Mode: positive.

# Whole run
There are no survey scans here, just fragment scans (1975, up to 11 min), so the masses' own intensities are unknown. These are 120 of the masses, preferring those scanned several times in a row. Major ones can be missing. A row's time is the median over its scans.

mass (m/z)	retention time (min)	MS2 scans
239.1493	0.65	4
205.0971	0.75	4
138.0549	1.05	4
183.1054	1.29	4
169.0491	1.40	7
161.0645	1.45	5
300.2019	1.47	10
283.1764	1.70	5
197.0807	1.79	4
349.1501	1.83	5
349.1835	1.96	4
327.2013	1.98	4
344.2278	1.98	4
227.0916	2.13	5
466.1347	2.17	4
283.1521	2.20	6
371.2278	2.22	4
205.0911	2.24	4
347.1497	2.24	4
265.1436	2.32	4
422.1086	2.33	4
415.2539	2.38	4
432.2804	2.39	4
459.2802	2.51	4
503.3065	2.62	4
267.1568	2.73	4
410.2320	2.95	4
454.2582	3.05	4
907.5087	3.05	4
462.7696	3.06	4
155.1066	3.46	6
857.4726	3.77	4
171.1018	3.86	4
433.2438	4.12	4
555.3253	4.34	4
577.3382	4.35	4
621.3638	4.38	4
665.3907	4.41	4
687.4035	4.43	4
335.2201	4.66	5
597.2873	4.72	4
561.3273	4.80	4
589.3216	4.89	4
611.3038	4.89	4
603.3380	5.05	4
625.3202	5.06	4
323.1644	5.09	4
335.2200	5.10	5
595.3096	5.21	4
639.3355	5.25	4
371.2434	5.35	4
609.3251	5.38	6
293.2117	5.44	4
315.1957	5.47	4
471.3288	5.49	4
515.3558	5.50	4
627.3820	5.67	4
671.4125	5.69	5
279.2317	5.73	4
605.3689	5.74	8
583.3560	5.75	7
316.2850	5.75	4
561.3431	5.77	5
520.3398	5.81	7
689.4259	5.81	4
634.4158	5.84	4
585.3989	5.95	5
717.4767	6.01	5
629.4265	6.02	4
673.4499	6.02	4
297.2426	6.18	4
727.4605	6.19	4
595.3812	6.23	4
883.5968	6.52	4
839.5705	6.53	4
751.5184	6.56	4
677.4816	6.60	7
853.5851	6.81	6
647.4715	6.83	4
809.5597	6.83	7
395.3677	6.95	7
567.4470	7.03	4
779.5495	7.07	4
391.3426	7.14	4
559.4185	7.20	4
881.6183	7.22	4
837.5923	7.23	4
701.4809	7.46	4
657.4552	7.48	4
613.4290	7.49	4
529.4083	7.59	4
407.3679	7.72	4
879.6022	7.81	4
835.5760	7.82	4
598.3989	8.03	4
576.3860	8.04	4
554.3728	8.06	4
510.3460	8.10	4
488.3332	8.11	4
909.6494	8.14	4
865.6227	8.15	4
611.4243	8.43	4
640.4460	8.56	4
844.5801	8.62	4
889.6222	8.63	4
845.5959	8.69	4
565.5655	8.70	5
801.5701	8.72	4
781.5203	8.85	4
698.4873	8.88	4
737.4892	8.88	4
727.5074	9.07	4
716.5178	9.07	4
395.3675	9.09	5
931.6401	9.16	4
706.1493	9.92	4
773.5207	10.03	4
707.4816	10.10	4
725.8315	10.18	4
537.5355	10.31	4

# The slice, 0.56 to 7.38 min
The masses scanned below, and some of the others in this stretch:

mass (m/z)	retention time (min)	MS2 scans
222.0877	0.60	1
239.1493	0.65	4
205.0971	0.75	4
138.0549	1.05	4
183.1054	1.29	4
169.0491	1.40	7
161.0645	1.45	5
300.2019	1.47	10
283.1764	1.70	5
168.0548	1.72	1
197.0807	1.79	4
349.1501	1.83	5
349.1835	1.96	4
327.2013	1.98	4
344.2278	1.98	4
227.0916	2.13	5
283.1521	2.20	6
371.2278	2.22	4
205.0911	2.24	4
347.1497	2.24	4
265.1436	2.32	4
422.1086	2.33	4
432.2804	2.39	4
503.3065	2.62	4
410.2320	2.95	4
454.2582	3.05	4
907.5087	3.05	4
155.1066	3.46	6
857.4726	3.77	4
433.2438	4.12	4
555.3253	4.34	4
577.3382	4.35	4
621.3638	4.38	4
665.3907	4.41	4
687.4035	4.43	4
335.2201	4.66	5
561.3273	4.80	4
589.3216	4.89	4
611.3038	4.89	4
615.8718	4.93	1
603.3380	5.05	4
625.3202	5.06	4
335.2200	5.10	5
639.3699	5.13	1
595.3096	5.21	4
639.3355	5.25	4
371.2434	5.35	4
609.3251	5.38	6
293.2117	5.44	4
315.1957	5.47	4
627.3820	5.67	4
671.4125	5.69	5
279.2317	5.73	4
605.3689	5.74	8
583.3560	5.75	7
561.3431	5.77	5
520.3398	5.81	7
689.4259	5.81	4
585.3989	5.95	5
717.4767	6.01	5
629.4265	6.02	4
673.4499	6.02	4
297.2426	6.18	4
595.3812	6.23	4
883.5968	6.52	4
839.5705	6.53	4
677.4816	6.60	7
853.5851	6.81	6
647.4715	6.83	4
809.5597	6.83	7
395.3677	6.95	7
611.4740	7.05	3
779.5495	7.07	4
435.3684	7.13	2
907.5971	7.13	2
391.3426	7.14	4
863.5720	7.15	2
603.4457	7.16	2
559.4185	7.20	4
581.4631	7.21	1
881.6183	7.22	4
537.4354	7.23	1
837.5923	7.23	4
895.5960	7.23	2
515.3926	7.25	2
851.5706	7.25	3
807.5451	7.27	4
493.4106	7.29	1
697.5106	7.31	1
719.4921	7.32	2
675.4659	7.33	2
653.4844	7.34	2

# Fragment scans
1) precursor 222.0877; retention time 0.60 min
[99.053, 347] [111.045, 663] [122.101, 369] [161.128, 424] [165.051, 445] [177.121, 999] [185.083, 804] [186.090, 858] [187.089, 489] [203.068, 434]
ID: No annotation.

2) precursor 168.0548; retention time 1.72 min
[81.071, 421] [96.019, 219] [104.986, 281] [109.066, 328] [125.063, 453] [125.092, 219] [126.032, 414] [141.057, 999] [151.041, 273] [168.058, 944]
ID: No confident match or formula.

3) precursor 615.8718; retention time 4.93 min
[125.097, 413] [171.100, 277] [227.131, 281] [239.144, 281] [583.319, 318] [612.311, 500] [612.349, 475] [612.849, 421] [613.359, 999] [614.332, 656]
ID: Fragments with one fitting formula: 125.097 C8H13O+.

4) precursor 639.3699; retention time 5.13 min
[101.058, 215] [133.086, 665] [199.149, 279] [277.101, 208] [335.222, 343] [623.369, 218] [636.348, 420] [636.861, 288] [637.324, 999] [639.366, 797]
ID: Fragments with one fitting formula: 133.086 C6H13O3+.

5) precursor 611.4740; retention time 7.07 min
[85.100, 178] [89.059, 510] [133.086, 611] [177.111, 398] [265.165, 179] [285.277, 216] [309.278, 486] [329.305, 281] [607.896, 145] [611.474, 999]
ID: [M+H]+ of C32H66O10; a weak lead is CCCCCCCCCCCCCCOCCOCCOCCOCCOCCOCCOCCOCCOCCO or something close to it. Confidence 0.68. Class: Organooxygen compounds.
Annotated peaks:
- 85.100 C6H13+
- 89.059 C4H9O2+
- 133.086 C6H13O3+
- 265.165 C12H25O6+
- 309.278 C20H37O2+
- 329.305 C20H41O3+
- 611.474 C32H67O10+ (precursor)

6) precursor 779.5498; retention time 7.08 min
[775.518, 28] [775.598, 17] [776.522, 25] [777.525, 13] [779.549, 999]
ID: Best ion formula, uncertain: C39H80NaO13+. Another ion of the same compound would help confirm this.

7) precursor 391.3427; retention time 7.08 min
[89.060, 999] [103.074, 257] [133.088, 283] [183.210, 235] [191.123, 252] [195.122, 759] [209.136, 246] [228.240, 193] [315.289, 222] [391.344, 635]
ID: C22H47O5+; most likely C22H46O5 as [M+H]+. No structure assigned.

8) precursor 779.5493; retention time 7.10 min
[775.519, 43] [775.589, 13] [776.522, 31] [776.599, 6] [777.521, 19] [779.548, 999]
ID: Best ion formula, uncertain: C39H80NaO13+. Another ion of the same compound would help confirm this.

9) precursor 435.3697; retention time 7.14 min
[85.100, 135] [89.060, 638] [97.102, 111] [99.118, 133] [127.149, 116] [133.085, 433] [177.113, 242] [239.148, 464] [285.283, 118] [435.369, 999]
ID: C24H51O6+; most likely C24H50O6 as [M+H]+. No structure assigned. This scan alone may not settle the call. Confidence 0.73.
Candidates for C24H50O6 [M+H]+, with the chance of each:
- CCCCCCCCCCCCCCOCCOCCOCCOCCOCCO 31%
- CCCCCCCCOCCOCCOCCOCCOCCOCCCCCC 16%
- CCCCCCCCCCOCCOCCOCCOCCOCCOCCCC 4%
- CCCCCCCOCCOCCOCCOCCOCCOCCCCCCC 3%
- other 46%
Annotated peaks:
- 85.100 C6H13+
- 97.102 C7H13+
- 239.148 C10H23O6+ loss of C14H28
- 435.369 C24H51O6+ (precursor)

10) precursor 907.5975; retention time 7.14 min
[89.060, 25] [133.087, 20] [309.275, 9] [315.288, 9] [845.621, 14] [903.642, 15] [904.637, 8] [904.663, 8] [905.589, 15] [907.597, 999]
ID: Fragments with one fitting formula: 89.060 C4H9O2+.

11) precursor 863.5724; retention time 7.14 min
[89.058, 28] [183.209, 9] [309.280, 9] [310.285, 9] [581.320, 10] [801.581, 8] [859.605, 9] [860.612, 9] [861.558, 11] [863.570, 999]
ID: No confident match or formula.

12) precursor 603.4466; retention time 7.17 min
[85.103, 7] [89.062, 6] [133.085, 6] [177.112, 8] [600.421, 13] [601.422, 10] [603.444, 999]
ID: Best ion formula, uncertain: C31H64NaO9+. Another ion of the same compound would help confirm this.

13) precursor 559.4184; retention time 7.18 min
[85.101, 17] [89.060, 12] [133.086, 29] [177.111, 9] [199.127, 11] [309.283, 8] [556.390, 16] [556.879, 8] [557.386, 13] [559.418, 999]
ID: Best ion formula, uncertain: C29H60NaO8+. This scan alone may not settle the call.

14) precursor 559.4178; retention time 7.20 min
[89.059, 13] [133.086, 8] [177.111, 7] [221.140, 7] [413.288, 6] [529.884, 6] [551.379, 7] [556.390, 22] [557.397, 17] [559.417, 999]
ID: Best ion formula, uncertain: C29H60NaO8+. This scan alone may not settle the call.

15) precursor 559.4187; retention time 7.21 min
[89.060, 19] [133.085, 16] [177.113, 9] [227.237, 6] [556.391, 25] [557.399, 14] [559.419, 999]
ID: C29H60NaO8+; most likely C29H60O8 as [M+Na]+. No structure assigned. This scan alone may not settle the call. Confidence 0.71.
Candidates for C29H60O8 [M+Na]+, with the chance of each:
- CCCCCCCCCCCCCCCOCCOCCOCCOCCOCCOCCOCCO 8%
- CCCCCCCCCCCCOCCOCCOCCOCCOCCCCCOCCOCCO 6%
- other 86%
Annotated peaks:
- 227.237 C15H31O+
- 559.419 C29H60NaO8+ (precursor)

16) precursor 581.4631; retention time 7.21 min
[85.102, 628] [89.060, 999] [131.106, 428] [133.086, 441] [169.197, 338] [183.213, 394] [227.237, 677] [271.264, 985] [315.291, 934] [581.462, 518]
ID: Best ion formula, uncertain: C31H65O9+. This scan alone may not settle the call.

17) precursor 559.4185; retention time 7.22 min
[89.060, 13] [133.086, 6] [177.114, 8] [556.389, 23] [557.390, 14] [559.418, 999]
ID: Best ion formula, uncertain: C29H60NaO8+. This scan alone may not settle the call.

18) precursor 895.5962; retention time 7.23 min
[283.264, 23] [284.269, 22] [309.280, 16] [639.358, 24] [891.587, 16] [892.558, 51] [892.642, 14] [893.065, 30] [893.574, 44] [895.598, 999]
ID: Best ion formula, uncertain: C44H88NaO16+. Another ion of the same compound would help confirm this.

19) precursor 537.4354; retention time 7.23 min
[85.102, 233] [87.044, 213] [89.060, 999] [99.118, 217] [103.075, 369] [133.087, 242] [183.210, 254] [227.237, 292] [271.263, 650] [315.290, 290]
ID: Appears at about the same time as scan 15, and together they fit one molecule, C29H60O8, as [M+Na]+ there and [M+H]+ here. The ion is then C29H61O8+.
Annotated peaks:
- 85.102 C6H13+
- 87.044 C4H7O2+
- 103.075 C5H11O2+
- 183.210 C13H27+
- 227.237 C15H31O+
- 271.263 C17H35O2+
- 315.290 C19H39O3+

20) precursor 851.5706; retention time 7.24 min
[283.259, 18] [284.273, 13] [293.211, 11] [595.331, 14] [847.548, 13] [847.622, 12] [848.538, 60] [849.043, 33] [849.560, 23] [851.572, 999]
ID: Best ion formula, uncertain: C42H84NaO15+. Another ion of the same compound would help confirm this.

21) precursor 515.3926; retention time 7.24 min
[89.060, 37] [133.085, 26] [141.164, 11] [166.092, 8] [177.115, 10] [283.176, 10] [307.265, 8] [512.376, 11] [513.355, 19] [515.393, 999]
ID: Best ion formula, uncertain: C27H56NaO7+. This scan alone may not settle the call.

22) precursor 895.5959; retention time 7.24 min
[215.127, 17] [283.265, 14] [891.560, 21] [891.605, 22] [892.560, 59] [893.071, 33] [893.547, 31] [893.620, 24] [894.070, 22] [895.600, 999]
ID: Best ion formula, uncertain: C44H88NaO16+. Another ion of the same compound would help confirm this.

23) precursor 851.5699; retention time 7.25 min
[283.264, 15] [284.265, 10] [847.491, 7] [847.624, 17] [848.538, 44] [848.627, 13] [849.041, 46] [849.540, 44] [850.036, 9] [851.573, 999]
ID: Best ion formula, uncertain: C42H84NaO15+. Another ion of the same compound would help confirm this.

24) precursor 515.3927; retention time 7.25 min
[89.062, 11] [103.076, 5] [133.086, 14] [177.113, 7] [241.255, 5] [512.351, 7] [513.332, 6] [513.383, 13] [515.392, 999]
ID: Best ion formula, uncertain: C27H56NaO7+. This scan alone may not settle the call.

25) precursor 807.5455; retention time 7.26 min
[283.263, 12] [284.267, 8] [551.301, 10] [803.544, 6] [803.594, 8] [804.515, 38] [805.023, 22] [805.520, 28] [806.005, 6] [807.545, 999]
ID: Best ion formula, uncertain: C40H80NaO14+. Another ion of the same compound would help confirm this.

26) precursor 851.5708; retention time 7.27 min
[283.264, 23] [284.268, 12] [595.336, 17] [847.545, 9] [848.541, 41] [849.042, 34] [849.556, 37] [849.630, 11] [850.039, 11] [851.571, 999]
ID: Best ion formula, uncertain: C42H84NaO15+. Another ion of the same compound would help confirm this.

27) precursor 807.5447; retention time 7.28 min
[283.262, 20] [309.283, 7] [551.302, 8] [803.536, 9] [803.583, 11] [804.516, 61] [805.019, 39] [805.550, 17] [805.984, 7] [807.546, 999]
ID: Best ion formula, uncertain: C40H80NaO14+. Another ion of the same compound would help confirm this.

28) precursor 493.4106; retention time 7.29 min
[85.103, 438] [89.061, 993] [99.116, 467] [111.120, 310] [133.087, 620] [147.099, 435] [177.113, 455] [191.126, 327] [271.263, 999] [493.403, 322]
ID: Best ion formula, uncertain: C27H57O7+.

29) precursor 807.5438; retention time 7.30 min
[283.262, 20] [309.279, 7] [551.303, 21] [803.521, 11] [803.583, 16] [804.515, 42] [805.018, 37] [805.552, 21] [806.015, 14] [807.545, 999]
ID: Best ion formula, uncertain: C40H80NaO14+.

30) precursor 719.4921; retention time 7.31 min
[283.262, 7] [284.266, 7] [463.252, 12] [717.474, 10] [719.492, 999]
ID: Best ion formula, uncertain: C36H72NaO12+. This scan alone may not settle the call. Confidence 0.81.
Candidates for C36H72O12 [M+Na]+, with the chance of each:
- CCCCCCCCCCCCCCCC(=O)OCCOCCOCCOCCOCCOCCOCCOCCOCCOCCO 26%
- other 74%
Annotated peaks:
- 283.262 C18H35O2+
- 463.252 C20H40NaO10+
- 719.492 C36H72NaO12+ (precursor)

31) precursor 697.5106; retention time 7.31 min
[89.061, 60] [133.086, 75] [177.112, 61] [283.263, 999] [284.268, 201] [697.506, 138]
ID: Best ion formula, uncertain: C36H73O12+. Another ion of the same compound would help confirm this. Confidence 0.80.
Annotated peaks:
- 133.086 C6H13O3+
- 177.112 C8H17O4+
- 283.263 C18H35O2+
- 697.506 C36H73O12+ (precursor)

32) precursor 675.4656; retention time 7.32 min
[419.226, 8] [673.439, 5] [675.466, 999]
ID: C34H68NaO11+; most likely C34H68O11 as [M+Na]+. No structure assigned. This scan alone may not settle the call. Confidence 0.73.
Candidates for C34H68O11 [M+Na]+, with the chance of each:
- CCCCCCCCCCCCCCCC(=O)OCCOCCOCCOCCOCCOCCOCCOCCOCCO 35%
- other 65%
Annotated peaks:
- 419.226 C18H36NaO9+
- 675.466 C34H68NaO11+ (precursor)

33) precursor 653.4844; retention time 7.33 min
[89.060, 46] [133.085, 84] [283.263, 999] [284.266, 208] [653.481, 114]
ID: Appears at about the same time as scan 32, and together they fit one molecule, C34H68O11, as [M+Na]+ there and [M+H]+ here. That would make the ion C34H69O11+.
Annotated peaks:
- 89.060 C4H9O2+
- 283.263 C18H35O2+
- 653.481 C34H69O11+ (precursor)

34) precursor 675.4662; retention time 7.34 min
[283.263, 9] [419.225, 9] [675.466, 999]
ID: C34H68NaO11+; most likely C34H68O11 as [M+Na]+. No structure assigned. Confidence 0.73. Class: Fatty Acyls. This scan alone may not settle the call.
Candidates for C34H68O11 [M+Na]+, with the chance of each:
- CCCCCCCCCCCCCCCC(=O)OCCOCCOCCOCCOCCOCCOCCOCCOCCO 35%
- other 65%
Annotated peaks:
- 283.263 C18H35O2+
- 419.225 C18H36NaO9+
- 675.466 C34H68NaO11+ (precursor)

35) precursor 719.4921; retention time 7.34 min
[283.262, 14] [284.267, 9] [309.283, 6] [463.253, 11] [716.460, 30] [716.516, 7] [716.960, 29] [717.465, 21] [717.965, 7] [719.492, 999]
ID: Best ion formula, uncertain: C36H72NaO12+.

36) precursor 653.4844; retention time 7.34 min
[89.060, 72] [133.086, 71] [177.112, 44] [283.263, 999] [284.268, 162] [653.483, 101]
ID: Appears at about the same time as scan 32, and together they fit one molecule, C34H68O11, as [M+Na]+ there and [M+H]+ here. [M+H]+ of C34H68O11; a weak lead is CCCCCCCCCCCCCCCC(=O)OCCOCCOCCOCCOCCOCCOCCOCCOCCO or something close to it. Confidence 0.64.
Annotated peaks:
- 89.060 C4H9O2+
- 133.086 C6H13O3+
- 177.112 C8H17O4+
- 283.263 C18H35O2+
- 653.483 C34H69O11+ (precursor)

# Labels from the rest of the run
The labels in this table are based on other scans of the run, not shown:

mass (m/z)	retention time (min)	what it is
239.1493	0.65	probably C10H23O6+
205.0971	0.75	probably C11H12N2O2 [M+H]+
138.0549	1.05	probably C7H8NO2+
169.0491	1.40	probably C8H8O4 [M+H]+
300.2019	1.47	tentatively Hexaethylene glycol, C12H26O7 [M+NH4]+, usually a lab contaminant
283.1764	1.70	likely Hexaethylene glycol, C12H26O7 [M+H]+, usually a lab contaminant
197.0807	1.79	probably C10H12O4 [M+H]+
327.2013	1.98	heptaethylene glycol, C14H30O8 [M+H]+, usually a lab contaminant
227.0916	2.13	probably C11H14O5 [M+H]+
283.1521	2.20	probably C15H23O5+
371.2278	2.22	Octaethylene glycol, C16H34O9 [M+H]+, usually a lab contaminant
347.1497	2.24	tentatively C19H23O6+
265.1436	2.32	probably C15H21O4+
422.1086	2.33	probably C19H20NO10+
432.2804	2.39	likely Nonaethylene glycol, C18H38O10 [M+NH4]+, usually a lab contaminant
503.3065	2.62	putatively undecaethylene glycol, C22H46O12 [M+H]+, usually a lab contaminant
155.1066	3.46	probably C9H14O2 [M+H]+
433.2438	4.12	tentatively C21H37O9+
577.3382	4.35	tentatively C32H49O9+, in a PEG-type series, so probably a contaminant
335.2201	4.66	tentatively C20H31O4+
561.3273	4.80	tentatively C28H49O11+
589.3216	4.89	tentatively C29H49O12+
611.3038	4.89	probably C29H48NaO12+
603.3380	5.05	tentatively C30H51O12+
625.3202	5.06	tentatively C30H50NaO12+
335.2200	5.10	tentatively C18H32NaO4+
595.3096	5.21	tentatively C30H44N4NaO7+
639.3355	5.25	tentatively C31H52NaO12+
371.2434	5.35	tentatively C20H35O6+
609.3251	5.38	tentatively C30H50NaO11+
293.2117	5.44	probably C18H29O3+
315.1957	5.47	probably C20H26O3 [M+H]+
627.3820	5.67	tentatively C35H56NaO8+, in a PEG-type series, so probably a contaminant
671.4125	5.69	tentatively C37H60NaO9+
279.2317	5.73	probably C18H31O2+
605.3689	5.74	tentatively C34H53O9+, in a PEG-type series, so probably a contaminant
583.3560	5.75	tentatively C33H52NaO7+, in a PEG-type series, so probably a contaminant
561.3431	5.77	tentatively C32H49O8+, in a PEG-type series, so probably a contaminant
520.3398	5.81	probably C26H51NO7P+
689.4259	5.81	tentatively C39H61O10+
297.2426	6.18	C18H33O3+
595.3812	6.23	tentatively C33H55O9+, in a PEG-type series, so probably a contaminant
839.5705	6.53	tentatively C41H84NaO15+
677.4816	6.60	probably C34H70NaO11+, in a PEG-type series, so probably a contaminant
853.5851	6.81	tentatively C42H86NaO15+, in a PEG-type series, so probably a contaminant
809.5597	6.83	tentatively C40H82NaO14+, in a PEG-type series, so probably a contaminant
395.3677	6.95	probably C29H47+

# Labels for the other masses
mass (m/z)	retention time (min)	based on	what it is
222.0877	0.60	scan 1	unlabelled
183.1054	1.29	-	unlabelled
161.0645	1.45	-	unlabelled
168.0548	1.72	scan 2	unlabelled
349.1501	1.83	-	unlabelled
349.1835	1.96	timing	probably [M+Na]+ of the molecule that gives 327.2013 (heptaethylene glycol), usually a lab contaminant
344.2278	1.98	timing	probably [M+NH4]+ of the molecule that gives 327.2013 (heptaethylene glycol), usually a lab contaminant
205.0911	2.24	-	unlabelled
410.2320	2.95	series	probably a PEG-type polymer or detergent, in a series with steps of C2H4O
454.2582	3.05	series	probably a PEG-type polymer or detergent, in a series with steps of C2H4O
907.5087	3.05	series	probably a PEG-type polymer or detergent, in a series with steps of C2H4O
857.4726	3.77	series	probably a PEG-type polymer or detergent, in a series with steps of C2H4O
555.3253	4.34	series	probably a PEG-type polymer or detergent, in a series with steps of C2H4O
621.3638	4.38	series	probably a PEG-type polymer or detergent, in a series with steps of C2H4O
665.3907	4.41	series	probably a PEG-type polymer or detergent, in a series with steps of C2H4O
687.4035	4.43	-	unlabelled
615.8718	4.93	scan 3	unlabelled
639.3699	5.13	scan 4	unlabelled
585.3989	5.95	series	probably a PEG-type polymer or detergent, in a series with steps of C2H4O
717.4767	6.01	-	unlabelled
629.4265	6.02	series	probably a PEG-type polymer or detergent, in a series with steps of C2H4O
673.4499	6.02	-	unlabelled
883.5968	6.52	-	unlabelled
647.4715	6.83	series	probably a PEG-type polymer or detergent, in a series with steps of C2H4O
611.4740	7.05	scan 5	tentatively CCCCCCCCCCCCCCOCCOCCOCCOCCOCCOCCOCCOCCOCCO or an isomer, C32H66O10 [M+H]+, usually a lab contaminant
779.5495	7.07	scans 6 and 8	tentatively C39H80NaO13+, in a PEG-type series, so probably a contaminant
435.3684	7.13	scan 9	probably C24H50O6 [M+H]+, in a PEG-type series, so probably a contaminant
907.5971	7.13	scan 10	unlabelled
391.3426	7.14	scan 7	probably C22H46O5 [M+H]+, in a PEG-type series, so probably a contaminant
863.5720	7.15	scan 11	unlabelled
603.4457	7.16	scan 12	tentatively C31H64NaO9+, in a PEG-type series, so probably a contaminant
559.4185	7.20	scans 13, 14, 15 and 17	probably C29H60O8 [M+Na]+, in a PEG-type series, so probably a contaminant
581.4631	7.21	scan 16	tentatively C31H65O9+
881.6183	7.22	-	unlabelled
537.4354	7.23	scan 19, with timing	probably [M+H]+ of the molecule that gives 559.4185 (C29H60O8), in a PEG-type series, so probably a contaminant
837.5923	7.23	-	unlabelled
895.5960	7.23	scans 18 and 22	tentatively C44H88NaO16+
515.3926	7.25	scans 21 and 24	tentatively C27H56NaO7+, in a PEG-type series, so probably a contaminant
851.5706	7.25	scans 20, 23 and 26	tentatively C42H84NaO15+
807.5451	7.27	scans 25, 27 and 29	tentatively C40H80NaO14+
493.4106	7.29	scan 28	tentatively C27H57O7+
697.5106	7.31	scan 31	tentatively C36H73O12+
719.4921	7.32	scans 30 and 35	tentatively C36H72NaO12+
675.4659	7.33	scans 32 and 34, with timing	probably [M+Na]+ of the molecule that gives 653.4844 (C34H68O11), usually a lab contaminant
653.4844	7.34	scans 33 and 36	tentatively CCCCCCCCCCCCCCCC(=O)OCCOCCOCCOCCOCCOCCOCCOCCOCCO or an isomer, C34H68O11 [M+H]+, usually a lab contaminant

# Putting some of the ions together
- At 1.98 min, 3 masses probably come from one molecule, heptaethylene glycol (C14H30O8), usually a lab contaminant: 327.2013 [M+H]+, 349.1835 [M+Na]+ and 344.2278 [M+NH4]+.
- At 7.20 min, 2 masses probably come from one molecule, C29H60O8, in a PEG-type series, so probably a contaminant: 559.4185 [M+Na]+ and 537.4354 [M+H]+.
- At 7.34 min, 2 masses probably come from one molecule, tentatively CCCCCCCCCCCCCCCC(=O)OCCOCCOCCOCCOCCOCCOCCOCCOCCO or an isomer (C34H68O11), usually a lab contaminant: 653.4844 [M+H]+ and 675.4659 [M+Na]+.